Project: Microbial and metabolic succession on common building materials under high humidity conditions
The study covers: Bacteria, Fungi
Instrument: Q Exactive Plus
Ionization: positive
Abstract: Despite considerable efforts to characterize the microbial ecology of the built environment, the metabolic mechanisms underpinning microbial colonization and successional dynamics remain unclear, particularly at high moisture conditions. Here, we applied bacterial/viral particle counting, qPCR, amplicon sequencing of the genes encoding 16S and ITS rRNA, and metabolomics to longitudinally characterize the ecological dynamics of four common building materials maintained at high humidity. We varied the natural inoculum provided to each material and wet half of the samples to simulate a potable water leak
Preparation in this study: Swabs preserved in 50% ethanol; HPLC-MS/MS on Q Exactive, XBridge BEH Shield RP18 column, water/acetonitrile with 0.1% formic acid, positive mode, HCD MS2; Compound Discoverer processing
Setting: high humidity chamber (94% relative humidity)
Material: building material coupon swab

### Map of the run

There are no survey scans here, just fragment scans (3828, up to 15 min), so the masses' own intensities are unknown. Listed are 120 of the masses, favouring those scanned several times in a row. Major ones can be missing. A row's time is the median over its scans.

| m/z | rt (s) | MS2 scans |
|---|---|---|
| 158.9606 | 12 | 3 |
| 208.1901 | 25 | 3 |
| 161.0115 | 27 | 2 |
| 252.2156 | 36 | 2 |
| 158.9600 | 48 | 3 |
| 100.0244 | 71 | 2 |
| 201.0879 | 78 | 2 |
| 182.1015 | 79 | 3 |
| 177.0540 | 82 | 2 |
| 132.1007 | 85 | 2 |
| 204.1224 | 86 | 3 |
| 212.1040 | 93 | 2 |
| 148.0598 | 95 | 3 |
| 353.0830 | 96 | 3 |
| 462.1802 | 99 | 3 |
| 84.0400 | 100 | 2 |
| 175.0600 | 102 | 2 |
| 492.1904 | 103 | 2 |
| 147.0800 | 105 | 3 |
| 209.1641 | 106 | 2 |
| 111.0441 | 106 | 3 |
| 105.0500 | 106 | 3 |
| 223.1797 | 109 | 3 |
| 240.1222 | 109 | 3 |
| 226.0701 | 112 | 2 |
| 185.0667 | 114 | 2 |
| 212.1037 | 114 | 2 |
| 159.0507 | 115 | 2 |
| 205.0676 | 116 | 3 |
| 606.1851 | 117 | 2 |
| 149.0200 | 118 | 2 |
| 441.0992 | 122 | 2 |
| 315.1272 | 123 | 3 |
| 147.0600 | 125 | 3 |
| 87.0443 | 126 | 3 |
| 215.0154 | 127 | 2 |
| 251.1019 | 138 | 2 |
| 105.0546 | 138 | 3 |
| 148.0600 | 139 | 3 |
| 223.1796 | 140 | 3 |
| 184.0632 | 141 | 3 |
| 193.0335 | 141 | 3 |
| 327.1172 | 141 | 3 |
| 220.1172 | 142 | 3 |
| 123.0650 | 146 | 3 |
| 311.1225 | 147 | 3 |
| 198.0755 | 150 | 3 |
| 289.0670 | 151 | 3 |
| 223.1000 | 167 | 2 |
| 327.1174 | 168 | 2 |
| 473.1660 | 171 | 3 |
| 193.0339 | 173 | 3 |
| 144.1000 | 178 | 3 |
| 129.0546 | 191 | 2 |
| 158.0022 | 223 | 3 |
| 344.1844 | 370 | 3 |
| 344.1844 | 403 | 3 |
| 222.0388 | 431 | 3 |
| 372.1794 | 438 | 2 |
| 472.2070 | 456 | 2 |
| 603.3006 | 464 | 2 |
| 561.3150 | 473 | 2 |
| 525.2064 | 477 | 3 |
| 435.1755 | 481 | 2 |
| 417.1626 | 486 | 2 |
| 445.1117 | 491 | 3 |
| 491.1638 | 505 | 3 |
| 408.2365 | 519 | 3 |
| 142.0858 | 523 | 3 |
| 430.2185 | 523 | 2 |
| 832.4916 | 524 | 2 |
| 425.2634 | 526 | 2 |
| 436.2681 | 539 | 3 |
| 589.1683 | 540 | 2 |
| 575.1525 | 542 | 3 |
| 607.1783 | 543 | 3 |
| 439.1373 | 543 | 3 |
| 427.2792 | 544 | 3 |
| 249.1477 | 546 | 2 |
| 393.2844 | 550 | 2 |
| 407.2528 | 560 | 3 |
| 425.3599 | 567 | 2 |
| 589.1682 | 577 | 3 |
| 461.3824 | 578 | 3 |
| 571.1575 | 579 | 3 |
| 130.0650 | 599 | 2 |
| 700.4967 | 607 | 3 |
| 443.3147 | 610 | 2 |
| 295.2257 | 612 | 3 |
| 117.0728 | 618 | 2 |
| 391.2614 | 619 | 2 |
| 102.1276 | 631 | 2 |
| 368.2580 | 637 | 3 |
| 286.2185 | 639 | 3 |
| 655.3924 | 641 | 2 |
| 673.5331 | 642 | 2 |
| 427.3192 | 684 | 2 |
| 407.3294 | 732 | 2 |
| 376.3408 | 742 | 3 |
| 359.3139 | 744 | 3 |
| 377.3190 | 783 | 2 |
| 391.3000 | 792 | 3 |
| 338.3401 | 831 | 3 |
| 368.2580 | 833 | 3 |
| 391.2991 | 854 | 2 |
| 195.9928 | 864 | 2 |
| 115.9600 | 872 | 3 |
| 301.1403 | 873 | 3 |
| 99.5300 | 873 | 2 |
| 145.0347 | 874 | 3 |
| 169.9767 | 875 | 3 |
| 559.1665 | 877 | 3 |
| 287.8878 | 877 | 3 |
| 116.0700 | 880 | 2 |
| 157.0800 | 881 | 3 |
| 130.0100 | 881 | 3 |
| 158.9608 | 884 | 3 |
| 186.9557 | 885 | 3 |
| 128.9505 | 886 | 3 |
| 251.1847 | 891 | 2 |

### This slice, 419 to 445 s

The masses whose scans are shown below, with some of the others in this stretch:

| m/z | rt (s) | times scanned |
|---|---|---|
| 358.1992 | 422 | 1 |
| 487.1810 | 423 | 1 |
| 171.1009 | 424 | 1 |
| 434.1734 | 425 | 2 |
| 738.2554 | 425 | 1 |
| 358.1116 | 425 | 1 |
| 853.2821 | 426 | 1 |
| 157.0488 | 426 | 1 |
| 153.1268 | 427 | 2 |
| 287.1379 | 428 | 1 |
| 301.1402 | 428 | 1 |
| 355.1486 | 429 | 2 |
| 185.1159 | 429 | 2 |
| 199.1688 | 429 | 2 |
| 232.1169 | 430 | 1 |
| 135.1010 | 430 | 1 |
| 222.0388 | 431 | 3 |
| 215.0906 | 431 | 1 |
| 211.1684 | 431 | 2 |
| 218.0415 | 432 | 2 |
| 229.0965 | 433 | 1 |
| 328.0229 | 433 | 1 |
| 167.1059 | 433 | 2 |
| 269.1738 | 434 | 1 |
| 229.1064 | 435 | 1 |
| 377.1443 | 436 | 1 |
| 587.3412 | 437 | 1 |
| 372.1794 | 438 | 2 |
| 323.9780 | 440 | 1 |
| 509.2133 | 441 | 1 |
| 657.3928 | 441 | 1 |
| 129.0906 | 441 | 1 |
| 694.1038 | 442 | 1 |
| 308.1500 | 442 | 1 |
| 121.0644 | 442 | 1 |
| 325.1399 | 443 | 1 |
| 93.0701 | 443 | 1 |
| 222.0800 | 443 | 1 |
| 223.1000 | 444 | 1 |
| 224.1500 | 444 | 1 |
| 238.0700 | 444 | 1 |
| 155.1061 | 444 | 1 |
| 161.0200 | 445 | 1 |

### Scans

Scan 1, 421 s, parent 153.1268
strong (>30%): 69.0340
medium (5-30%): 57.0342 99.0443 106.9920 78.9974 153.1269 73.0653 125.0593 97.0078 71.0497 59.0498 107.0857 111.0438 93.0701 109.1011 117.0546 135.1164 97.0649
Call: The ion is C10H17O+. Confidence 1.00.
Fragment ions: 153.1269 C10H17O+ (precursor); 135.1164 C10H15+ loss of H2O; 109.1011 C8H13+ loss of C2H4O; 107.0857 C8H11+ loss of C2H6O; 97.0649 C6H9O+ loss of C4H8; 93.0701 C7H9+ loss of C3H8O; 73.0653 C4H9O+ loss of C6H8; 71.0497 C4H7O+ loss of C6H10; 69.0340 C4H5O+ loss of C6H12; 59.0498 C3H7O+ loss of C7H10; 57.0342 C3H5O+ loss of C7H12

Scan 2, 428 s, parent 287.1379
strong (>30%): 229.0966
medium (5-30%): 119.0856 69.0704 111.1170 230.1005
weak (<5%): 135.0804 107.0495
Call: The ion is C16H19N2O3+. Another ion of the same compound would help confirm this. Confidence 0.91.
Fragment ions: 229.0966 C13H13N2O2+ loss of C3H6O; 135.0804 C9H11O+ loss of C7H8N2O2; 119.0856 C9H11+ loss of C7H8N2O3; 111.1170 C8H15+ loss of C8H4N2O3; 107.0495 C7H7O+ loss of C9H12N2O2; 69.0704 C5H9+

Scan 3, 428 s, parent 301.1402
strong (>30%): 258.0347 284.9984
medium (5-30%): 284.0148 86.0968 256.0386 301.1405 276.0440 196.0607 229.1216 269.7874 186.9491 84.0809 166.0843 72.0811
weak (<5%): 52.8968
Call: Fragments with one fitting formula: 86.0968 C5H12N+, 84.0809 C5H10N+, 72.0811 C4H10N+.

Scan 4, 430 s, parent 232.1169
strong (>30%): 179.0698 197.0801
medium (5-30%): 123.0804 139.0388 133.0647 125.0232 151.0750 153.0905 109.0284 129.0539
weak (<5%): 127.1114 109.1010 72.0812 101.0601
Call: Ion C10H18NO5+, likely [M+NH4]+ of C10H14O5; structure open. Confidence 0.99.
Fragment ions: 197.0801 C10H13O4+ loss of H2O + NH3; 179.0698 C10H11O3+ loss of 2 H2O + NH3; 153.0905 C9H13O2+ loss of CH5NO3; 151.0750 C9H11O2+; 139.0388 C7H7O3+; 133.0647 C9H9O+; 129.0539 C6H9O3+ loss of C4H9NO2; 127.1114 C8H15O+ loss of C2H3NO4; 125.0232 C6H5O3+; 123.0804 C8H11O+ loss of C2H7NO4; 109.1010 C8H13+ loss of C2H5NO5; 109.0284 C6H5O2+; 101.0601 C5H9O2+ loss of C5H9NO3

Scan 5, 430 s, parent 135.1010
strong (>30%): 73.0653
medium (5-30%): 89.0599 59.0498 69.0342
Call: Likely 2-(2-Ethoxyethoxy)ethanol, CCOCCOCCO (C6H14O3, [M+H]+). Confidence 0.80. Likely class: Organooxygen compounds.
Candidates for C6H14O3 [M+H]+, with the chance of each: 2-(2-Ethoxyethoxy)ethanol, CCOCCOCCO, p=0.80; none of these, p=0.20
Fragment ions: 89.0599 C4H9O2+ loss of C2H6O; 73.0653 C4H9O+ (*CCOCC); 69.0342 C4H5O+; 59.0498 C3H7O+ loss of C3H8O2

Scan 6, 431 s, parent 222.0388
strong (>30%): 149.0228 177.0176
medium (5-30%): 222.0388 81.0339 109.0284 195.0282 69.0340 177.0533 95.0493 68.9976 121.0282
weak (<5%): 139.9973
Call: Ion formula probably C10H8NO5+. Confidence 0.81.
Fragment ions: 222.0388 C10H8NO5+ (precursor); 195.0282 C9H7O5+ loss of HCN; 177.0176 C9H5O4+ loss of CH3NO; 149.0228 C8H5O3+ loss of C2H3NO2; 121.0282 C7H5O2+ loss of C3H3NO3; 109.0284 C6H5O2+ loss of C4H3NO3; 81.0339 C5H5O+ loss of C5H3NO4; 69.0340 C4H5O+ loss of C6H3NO4; 68.9976 C3HO2+ loss of C7H7NO3

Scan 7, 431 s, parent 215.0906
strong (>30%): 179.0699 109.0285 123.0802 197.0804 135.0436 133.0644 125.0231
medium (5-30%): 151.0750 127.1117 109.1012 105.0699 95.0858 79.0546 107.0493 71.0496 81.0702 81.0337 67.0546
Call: Appears at about the same time as scan 4, and the two masses fit one molecule, C10H14O5, as [M+NH4]+ there and [M+H]+ here. The ion is then C10H15O5+.
Fragment ions: 197.0804 C10H13O4+ loss of H2O; 179.0699 C10H11O3+ loss of 2 H2O; 151.0750 C9H11O2+ loss of CH2O2 + H2O; 135.0436 C8H7O2+; 133.0644 C9H9O+; 127.1117 C8H15O+ loss of C2O4; 125.0231 C6H5O3+ loss of C4H10O2; 123.0802 C8H11O+ loss of C2H4O4; 109.1012 C8H13+ loss of C2H2O5; 109.0285 C6H5O2+ loss of C4H10O3; 107.0493 C7H7O+ loss of C3H8O4; 105.0699 C8H9+ loss of C2H6O5; 95.0858 C7H11+ loss of C3H4O5; 81.0702 C6H9+ loss of C4H6O5; 81.0337 C5H5O+ loss of C5H10O4; 79.0546 C6H7+ loss of C4H8O5; 71.0496 C4H7O+ loss of C6H8O4; 67.0546 C5H7+ loss of C5H8O5

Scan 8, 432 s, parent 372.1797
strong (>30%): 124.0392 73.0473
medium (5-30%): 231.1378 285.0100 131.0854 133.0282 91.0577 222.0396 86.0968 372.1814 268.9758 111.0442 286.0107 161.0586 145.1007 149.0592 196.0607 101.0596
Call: Ion C21H26NO5+, likely [M+H]+ of C21H25NO5; structure open. Confidence 0.74.
Fragment ions: 372.1814 C21H26NO5+ (precursor); 231.1378 C15H19O2+ loss of C6H7NO3; 222.0396 C10H8NO5+ loss of C11H18; 196.0607 C9H10NO4+ loss of C12H16O; 161.0586 C10H9O2+; 149.0592 C9H9O2+; 145.1007 C11H13+; 133.0282 C8H5O2+; 131.0854 C10H11+; 124.0392 C6H6NO2+; 111.0442 C6H7O2+; 101.0596 C5H9O2+; 86.0968 C5H12N+

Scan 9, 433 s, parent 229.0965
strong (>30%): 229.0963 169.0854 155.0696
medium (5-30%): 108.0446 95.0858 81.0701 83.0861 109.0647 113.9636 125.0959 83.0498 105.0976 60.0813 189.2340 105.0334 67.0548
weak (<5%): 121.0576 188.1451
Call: Fragments with one fitting formula: 109.0647 C7H9O+, 108.0446 C6H6NO+, 95.0858 C7H11+, 83.0861 C6H11+, 83.0498 C5H7O+, 81.0701 C6H9+, 67.0548 C5H7+, 60.0813 C3H10N+.

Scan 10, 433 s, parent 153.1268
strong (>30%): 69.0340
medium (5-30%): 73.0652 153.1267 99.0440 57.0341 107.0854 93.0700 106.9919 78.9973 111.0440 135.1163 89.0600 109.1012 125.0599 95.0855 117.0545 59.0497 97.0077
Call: The ion is C10H17O+. Confidence 1.00.
Fragment ions: 153.1267 C10H17O+ (precursor); 135.1163 C10H15+ loss of H2O; 109.1012 C8H13+ loss of C2H4O; 107.0854 C8H11+ loss of C2H6O; 95.0855 C7H11+ loss of C3H6O; 93.0700 C7H9+ loss of C3H8O; 73.0652 C4H9O+ loss of C6H8; 69.0340 C4H5O+ loss of C6H12; 59.0497 C3H7O+ loss of C7H10; 57.0341 C3H5O+ loss of C7H12

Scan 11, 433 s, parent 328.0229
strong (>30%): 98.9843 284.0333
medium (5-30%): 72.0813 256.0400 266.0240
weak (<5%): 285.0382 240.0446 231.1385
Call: Losses from the precursor: CO2 to 284.0333. Fragments with one fitting formula: 72.0813 C4H10N+.

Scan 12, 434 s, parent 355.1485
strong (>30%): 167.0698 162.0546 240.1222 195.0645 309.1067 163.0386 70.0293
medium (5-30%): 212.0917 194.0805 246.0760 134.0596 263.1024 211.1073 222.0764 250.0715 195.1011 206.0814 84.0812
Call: Ion C16H23N2O7+, likely [M+H]+ of C16H22N2O7; structure open. Confidence 0.75.
Fragment ions: 309.1067 C14H17N2O6+ loss of C2H6O; 263.1024 C13H15N2O4+ loss of C3H8O3; 250.0715 C12H12NO5+ loss of C4H11NO2; 246.0760 C13H12NO4+; 240.1222 C12H18NO4+ loss of C4H5NO3; 222.0764 C11H12NO4+ loss of C5H11NO3; 212.0917 C10H14NO4+ loss of C6H9NO3; 211.1073 C10H15N2O3+ loss of C6H8O4; 206.0814 C11H12NO3+ loss of C5H11NO4; 195.1011 C11H15O3+ loss of C5H8N2O4; 195.0645 C10H11O4+ loss of C6H12N2O3; 194.0805 C10H12NO3+ loss of C6H11NO4; 167.0698 C9H11O3+ loss of C7H12N2O4; 163.0386 C9H7O3+ loss of C7H16N2O4; 162.0546 C9H8NO2+ loss of C7H15NO5; 134.0596 C8H8NO+; 84.0812 C5H10N+; 70.0293 C3H4NO+

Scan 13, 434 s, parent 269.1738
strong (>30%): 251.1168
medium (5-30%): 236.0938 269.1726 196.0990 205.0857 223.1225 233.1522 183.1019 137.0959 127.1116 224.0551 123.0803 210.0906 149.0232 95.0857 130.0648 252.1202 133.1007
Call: Ion formula probably C15H25O4+. Another ion of the same compound would help confirm this. Much of the strong signal is not assigned to this ion.

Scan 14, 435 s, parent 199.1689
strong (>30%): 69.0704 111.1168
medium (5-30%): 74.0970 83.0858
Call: Ion C12H23O2+, likely [M+H]+ of C12H22O2; structure open. Confidence 0.90.
Fragment ions: 111.1168 C8H15+ loss of C4H8O2; 83.0858 C6H11+ loss of C6H12O2; 69.0704 C5H9+ loss of C7H14O2

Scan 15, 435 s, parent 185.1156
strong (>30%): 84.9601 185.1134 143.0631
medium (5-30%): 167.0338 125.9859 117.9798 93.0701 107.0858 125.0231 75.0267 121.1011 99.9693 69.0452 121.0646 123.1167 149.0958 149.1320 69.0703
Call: The ion is C10H17O3+. This scan alone may not settle the call. Much of the strong signal is not assigned to this ion.

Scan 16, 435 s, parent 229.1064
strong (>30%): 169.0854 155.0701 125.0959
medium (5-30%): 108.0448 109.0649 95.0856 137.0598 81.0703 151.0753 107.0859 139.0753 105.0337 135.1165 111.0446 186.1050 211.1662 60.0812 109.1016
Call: Losses from the precursor: C2H4O2 to 169.0854. Tentative formulas, best first: C11H17O5+, score 0.90. Top candidate: [M+H]+ of C11H16O5. Assuming C11H17O5+: fragments: 169.0854 C9H13O3+, 155.0701 C8H11O3+, 151.0753 C9H11O2+, 139.0753 C8H11O2+, 137.0598 C8H9O2+, 125.0959 C8H13O+, 111.0446 C6H7O2+, 109.1016 C8H13+, 109.0649 C7H9O+, 107.0859 C8H11+, 105.0337 C7H5O+, 95.0856 C7H11+, 81.0703 C6H9+. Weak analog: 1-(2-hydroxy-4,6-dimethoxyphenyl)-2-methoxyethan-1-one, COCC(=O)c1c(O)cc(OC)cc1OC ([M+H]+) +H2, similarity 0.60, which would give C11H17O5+.

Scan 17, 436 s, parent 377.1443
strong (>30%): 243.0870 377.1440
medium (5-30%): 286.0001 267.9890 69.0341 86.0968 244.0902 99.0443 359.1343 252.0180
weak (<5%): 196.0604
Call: [M+H]+ of C17H20N4O6. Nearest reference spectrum Riboflavin, Cc1cc2nc3c(=O)[nH]c(=O)nc-3n(CC(O)C(O)C(O)CO)c2cc1C; the fit is partial, so an isomer is as likely.
Fragment ions: 377.1440 C17H21N4O6+ (precursor); 359.1343 C17H19N4O5+ loss of H2O; 99.0443 C5H7O2+; 69.0341 C4H5O+

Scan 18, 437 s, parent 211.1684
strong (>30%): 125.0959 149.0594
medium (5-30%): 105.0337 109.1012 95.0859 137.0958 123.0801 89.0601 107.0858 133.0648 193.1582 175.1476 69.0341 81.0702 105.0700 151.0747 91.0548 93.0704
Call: Ion C13H23O2+, likely [M+H]+ of C13H22O2; structure open. Confidence 0.99.
Fragment ions: 193.1582 C13H21O+ loss of H2O; 175.1476 C13H19+ loss of 2 H2O; 137.0958 C9H13O+ loss of C4H10O; 125.0959 C8H13O+ loss of C5H10O; 123.0801 C8H11O+ loss of C5H12O; 109.1012 C8H13+ loss of C5H10O2; 107.0858 C8H11+ loss of C5H12O2; 105.0700 C8H9+; 95.0859 C7H11+ loss of C6H12O2; 93.0704 C7H9+ loss of C6H14O2; 91.0548 C7H7+; 81.0702 C6H9+ loss of C7H14O2; 69.0341 C4H5O+ loss of C9H18O

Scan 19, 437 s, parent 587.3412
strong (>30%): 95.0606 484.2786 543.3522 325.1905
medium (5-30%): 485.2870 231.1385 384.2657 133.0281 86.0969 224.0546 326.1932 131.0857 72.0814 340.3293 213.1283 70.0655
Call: Losses from the precursor: CO2 to 543.3522, C8H13NO5 to 384.2657. Fragments with one fitting formula: 131.0857 C10H11+, 95.0606 C5H7N2+, 86.0969 C5H12N+, 72.0814 C4H10N+, 70.0655 C4H8N+.

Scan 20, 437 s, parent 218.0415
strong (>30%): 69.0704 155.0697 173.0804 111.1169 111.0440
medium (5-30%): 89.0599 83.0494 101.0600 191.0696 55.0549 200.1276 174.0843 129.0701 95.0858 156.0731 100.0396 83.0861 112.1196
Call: The ion is C9H9NNaO4+. Another ion of the same compound would help confirm this.

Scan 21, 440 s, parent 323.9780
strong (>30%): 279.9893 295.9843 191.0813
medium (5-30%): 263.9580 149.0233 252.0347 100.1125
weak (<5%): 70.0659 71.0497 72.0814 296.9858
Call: Losses from the precursor: CO to 295.9843, CO2 to 279.9893, C2H4O2 to 263.9580. Fragments with one fitting formula: 100.1125 C6H14N+.

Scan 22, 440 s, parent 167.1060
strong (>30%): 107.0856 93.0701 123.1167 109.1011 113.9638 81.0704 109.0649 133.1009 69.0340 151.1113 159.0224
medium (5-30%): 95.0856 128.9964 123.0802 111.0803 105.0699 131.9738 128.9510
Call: Ion C10H15O2+, likely [M+H]+ of C10H14O2; structure open. Confidence 0.73.
Candidates for C10H14O2 [M+H]+, with the chance of each: Nepetalactone, CC1=COC(=O)C2C(C)CCC12, p=0.07; Wine lactone, CC1=CC2OC(=O)C(C)C2CC1, p=0.04; none of these, p=0.89
Fragment ions: 123.1167 C9H15+ loss of CO2; 123.0802 C8H11O+ loss of C2H4O; 111.0803 C7H11O+ loss of C3H4O; 109.1011 C8H13+ loss of C2H2O2; 109.0649 C7H9O+ loss of C3H6O; 107.0856 C8H11+ loss of C2H4O2; 105.0699 C8H9+ loss of C2H6O2; 95.0856 C7H11+ loss of C3H4O2; 93.0701 C7H9+ loss of C3H6O2; 81.0704 C6H9+ loss of C4H6O2; 69.0340 C4H5O+ loss of C6H10O

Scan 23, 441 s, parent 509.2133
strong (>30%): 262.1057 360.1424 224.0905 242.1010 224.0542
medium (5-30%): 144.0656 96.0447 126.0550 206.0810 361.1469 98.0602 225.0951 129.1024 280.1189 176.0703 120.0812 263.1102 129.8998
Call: Fragments with one fitting formula: 144.0656 C6H10NO3+, 129.1024 C6H13N2O+, 126.0550 C6H8NO2+, 120.0812 C8H10N+, 98.0602 C5H8NO+, 96.0447 C5H6NO+. Tentative formulas, best first: C21H37N2O10S+, score 0.10.

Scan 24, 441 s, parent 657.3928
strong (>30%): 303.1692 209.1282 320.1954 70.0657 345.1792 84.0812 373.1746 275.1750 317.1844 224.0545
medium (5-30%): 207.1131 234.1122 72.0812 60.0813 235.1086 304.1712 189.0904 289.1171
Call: Fragments with one fitting formula: 84.0812 C5H10N+, 72.0812 C4H10N+, 70.0657 C4H8N+, 60.0813 C3H10N+. Tentative formulas, best first: C33H57N2O11+, score 0.18.

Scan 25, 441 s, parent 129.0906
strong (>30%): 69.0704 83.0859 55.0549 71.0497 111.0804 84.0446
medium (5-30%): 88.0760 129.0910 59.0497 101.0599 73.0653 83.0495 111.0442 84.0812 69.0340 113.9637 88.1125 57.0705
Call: Losses from the precursor: H2O to 111.0804, C2H4 to 101.0599, CH2O2 to 83.0859, C2H4O2 to 69.0704. Fragments with one fitting formula: 111.0804 C7H11O+, 101.0599 C5H9O2+, 88.0760 C4H10NO+, 84.0812 C5H10N+, 84.0446 C4H6NO+, 83.0859 C6H11+, 83.0495 C5H7O+, 73.0653 C4H9O+, 71.0497 C4H7O+, 69.0704 C5H9+, 69.0340 C4H5O+, 59.0497 C3H7O+, 57.0705 C4H9+, 55.0549 C4H7+.

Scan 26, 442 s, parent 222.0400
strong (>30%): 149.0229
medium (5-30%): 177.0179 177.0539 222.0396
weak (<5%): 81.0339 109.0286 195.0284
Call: Ion formula probably C10H8NO5+. Confidence 0.81.
Fragment ions: 222.0396 C10H8NO5+ (precursor); 195.0284 C9H7O5+ loss of HCN; 177.0179 C9H5O4+ loss of CH3NO; 149.0229 C8H5O3+ loss of C2H3NO2; 109.0286 C6H5O2+ loss of C4H3NO3; 81.0339 C5H5O+ loss of C5H3NO4

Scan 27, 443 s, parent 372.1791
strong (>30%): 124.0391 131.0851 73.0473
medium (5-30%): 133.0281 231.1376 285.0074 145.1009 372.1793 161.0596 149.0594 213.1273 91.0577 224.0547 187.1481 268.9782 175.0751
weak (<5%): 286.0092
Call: Ion C21H26NO5+, likely [M+H]+ of C21H25NO5; structure open. Confidence 0.77.
Fragment ions: 372.1793 C21H26NO5+ (precursor); 231.1376 C15H19O2+ loss of C6H7NO3; 224.0547 C10H10NO5+ loss of C11H16; 213.1273 C15H17O+ loss of C6H9NO4; 187.1481 C14H19+ loss of C7H7NO5; 175.0751 C11H11O2+ loss of C10H15NO3; 161.0596 C10H9O2+; 149.0594 C9H9O2+; 145.1009 C11H13+; 133.0281 C8H5O2+; 131.0851 C10H11+; 124.0391 C6H6NO2+

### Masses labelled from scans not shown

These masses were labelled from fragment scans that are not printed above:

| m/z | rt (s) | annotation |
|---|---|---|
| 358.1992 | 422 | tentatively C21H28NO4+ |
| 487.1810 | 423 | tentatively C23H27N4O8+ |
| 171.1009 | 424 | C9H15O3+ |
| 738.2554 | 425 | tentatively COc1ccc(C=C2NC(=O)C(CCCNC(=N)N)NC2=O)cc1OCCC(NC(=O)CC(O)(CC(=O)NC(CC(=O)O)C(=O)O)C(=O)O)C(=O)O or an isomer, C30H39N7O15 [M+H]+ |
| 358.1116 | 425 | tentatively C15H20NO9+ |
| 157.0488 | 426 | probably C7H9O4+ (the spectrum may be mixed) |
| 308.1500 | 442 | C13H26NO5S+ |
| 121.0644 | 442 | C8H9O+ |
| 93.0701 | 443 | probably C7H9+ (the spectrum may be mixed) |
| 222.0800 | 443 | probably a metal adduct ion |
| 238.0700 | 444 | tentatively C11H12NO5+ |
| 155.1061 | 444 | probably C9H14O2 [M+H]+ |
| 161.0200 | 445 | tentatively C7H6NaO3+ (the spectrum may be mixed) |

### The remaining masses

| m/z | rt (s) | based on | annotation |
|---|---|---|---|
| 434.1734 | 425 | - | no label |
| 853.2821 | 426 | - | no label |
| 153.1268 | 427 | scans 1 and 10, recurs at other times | C10H17O+ (perhaps background, or a peak's tail) |
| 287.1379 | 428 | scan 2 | probably C16H19N2O3+ |
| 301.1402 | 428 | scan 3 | no label |
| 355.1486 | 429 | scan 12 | probably C16H22N2O7 [M+H]+ |
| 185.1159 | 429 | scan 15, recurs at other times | probably C10H17O3+ (the spectrum may be mixed) (perhaps background, or a peak's tail) |
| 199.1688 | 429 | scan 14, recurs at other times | probably C12H22O2 [M+H]+ (perhaps background, or a peak's tail) |
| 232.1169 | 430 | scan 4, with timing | probably [M+NH4]+ of the molecule that gives 215.0906 (C10H14O5) |
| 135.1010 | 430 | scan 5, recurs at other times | likely 2-(2-Ethoxyethoxy)ethanol, C6H14O3 [M+H]+, usually a lab contaminant (perhaps background, or a peak's tail) |
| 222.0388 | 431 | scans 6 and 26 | tentatively C10H8NO5+ |
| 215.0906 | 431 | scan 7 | probably C10H14O5 [M+H]+ |
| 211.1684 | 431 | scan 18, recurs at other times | probably C13H22O2 [M+H]+ (perhaps background, or a peak's tail) |
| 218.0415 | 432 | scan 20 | probably C9H9NNaO4+ |
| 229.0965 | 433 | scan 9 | no label |
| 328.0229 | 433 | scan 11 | no label |
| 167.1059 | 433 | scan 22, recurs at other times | probably C10H14O2 [M+H]+ (perhaps background, or a peak's tail) |
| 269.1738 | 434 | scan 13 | tentatively C15H25O4+ (the spectrum may be mixed) |
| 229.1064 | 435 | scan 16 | no label |
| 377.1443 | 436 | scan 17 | tentatively Riboflavin or an isomer, C17H20N4O6 [M+H]+ |
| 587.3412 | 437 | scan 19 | no label |
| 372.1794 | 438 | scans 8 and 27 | probably C21H25NO5 [M+H]+ |
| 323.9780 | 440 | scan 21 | no label |
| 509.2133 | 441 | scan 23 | no label |
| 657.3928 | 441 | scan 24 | no label |
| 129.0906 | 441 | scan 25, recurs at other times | no label (perhaps background, or a peak's tail) |
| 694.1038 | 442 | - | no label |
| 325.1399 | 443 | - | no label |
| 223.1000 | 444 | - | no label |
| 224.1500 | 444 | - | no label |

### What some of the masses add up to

- At 431 s, 2 masses probably come from one molecule, C10H14O5: 215.0906 [M+H]+ and 232.1169 [M+NH4]+.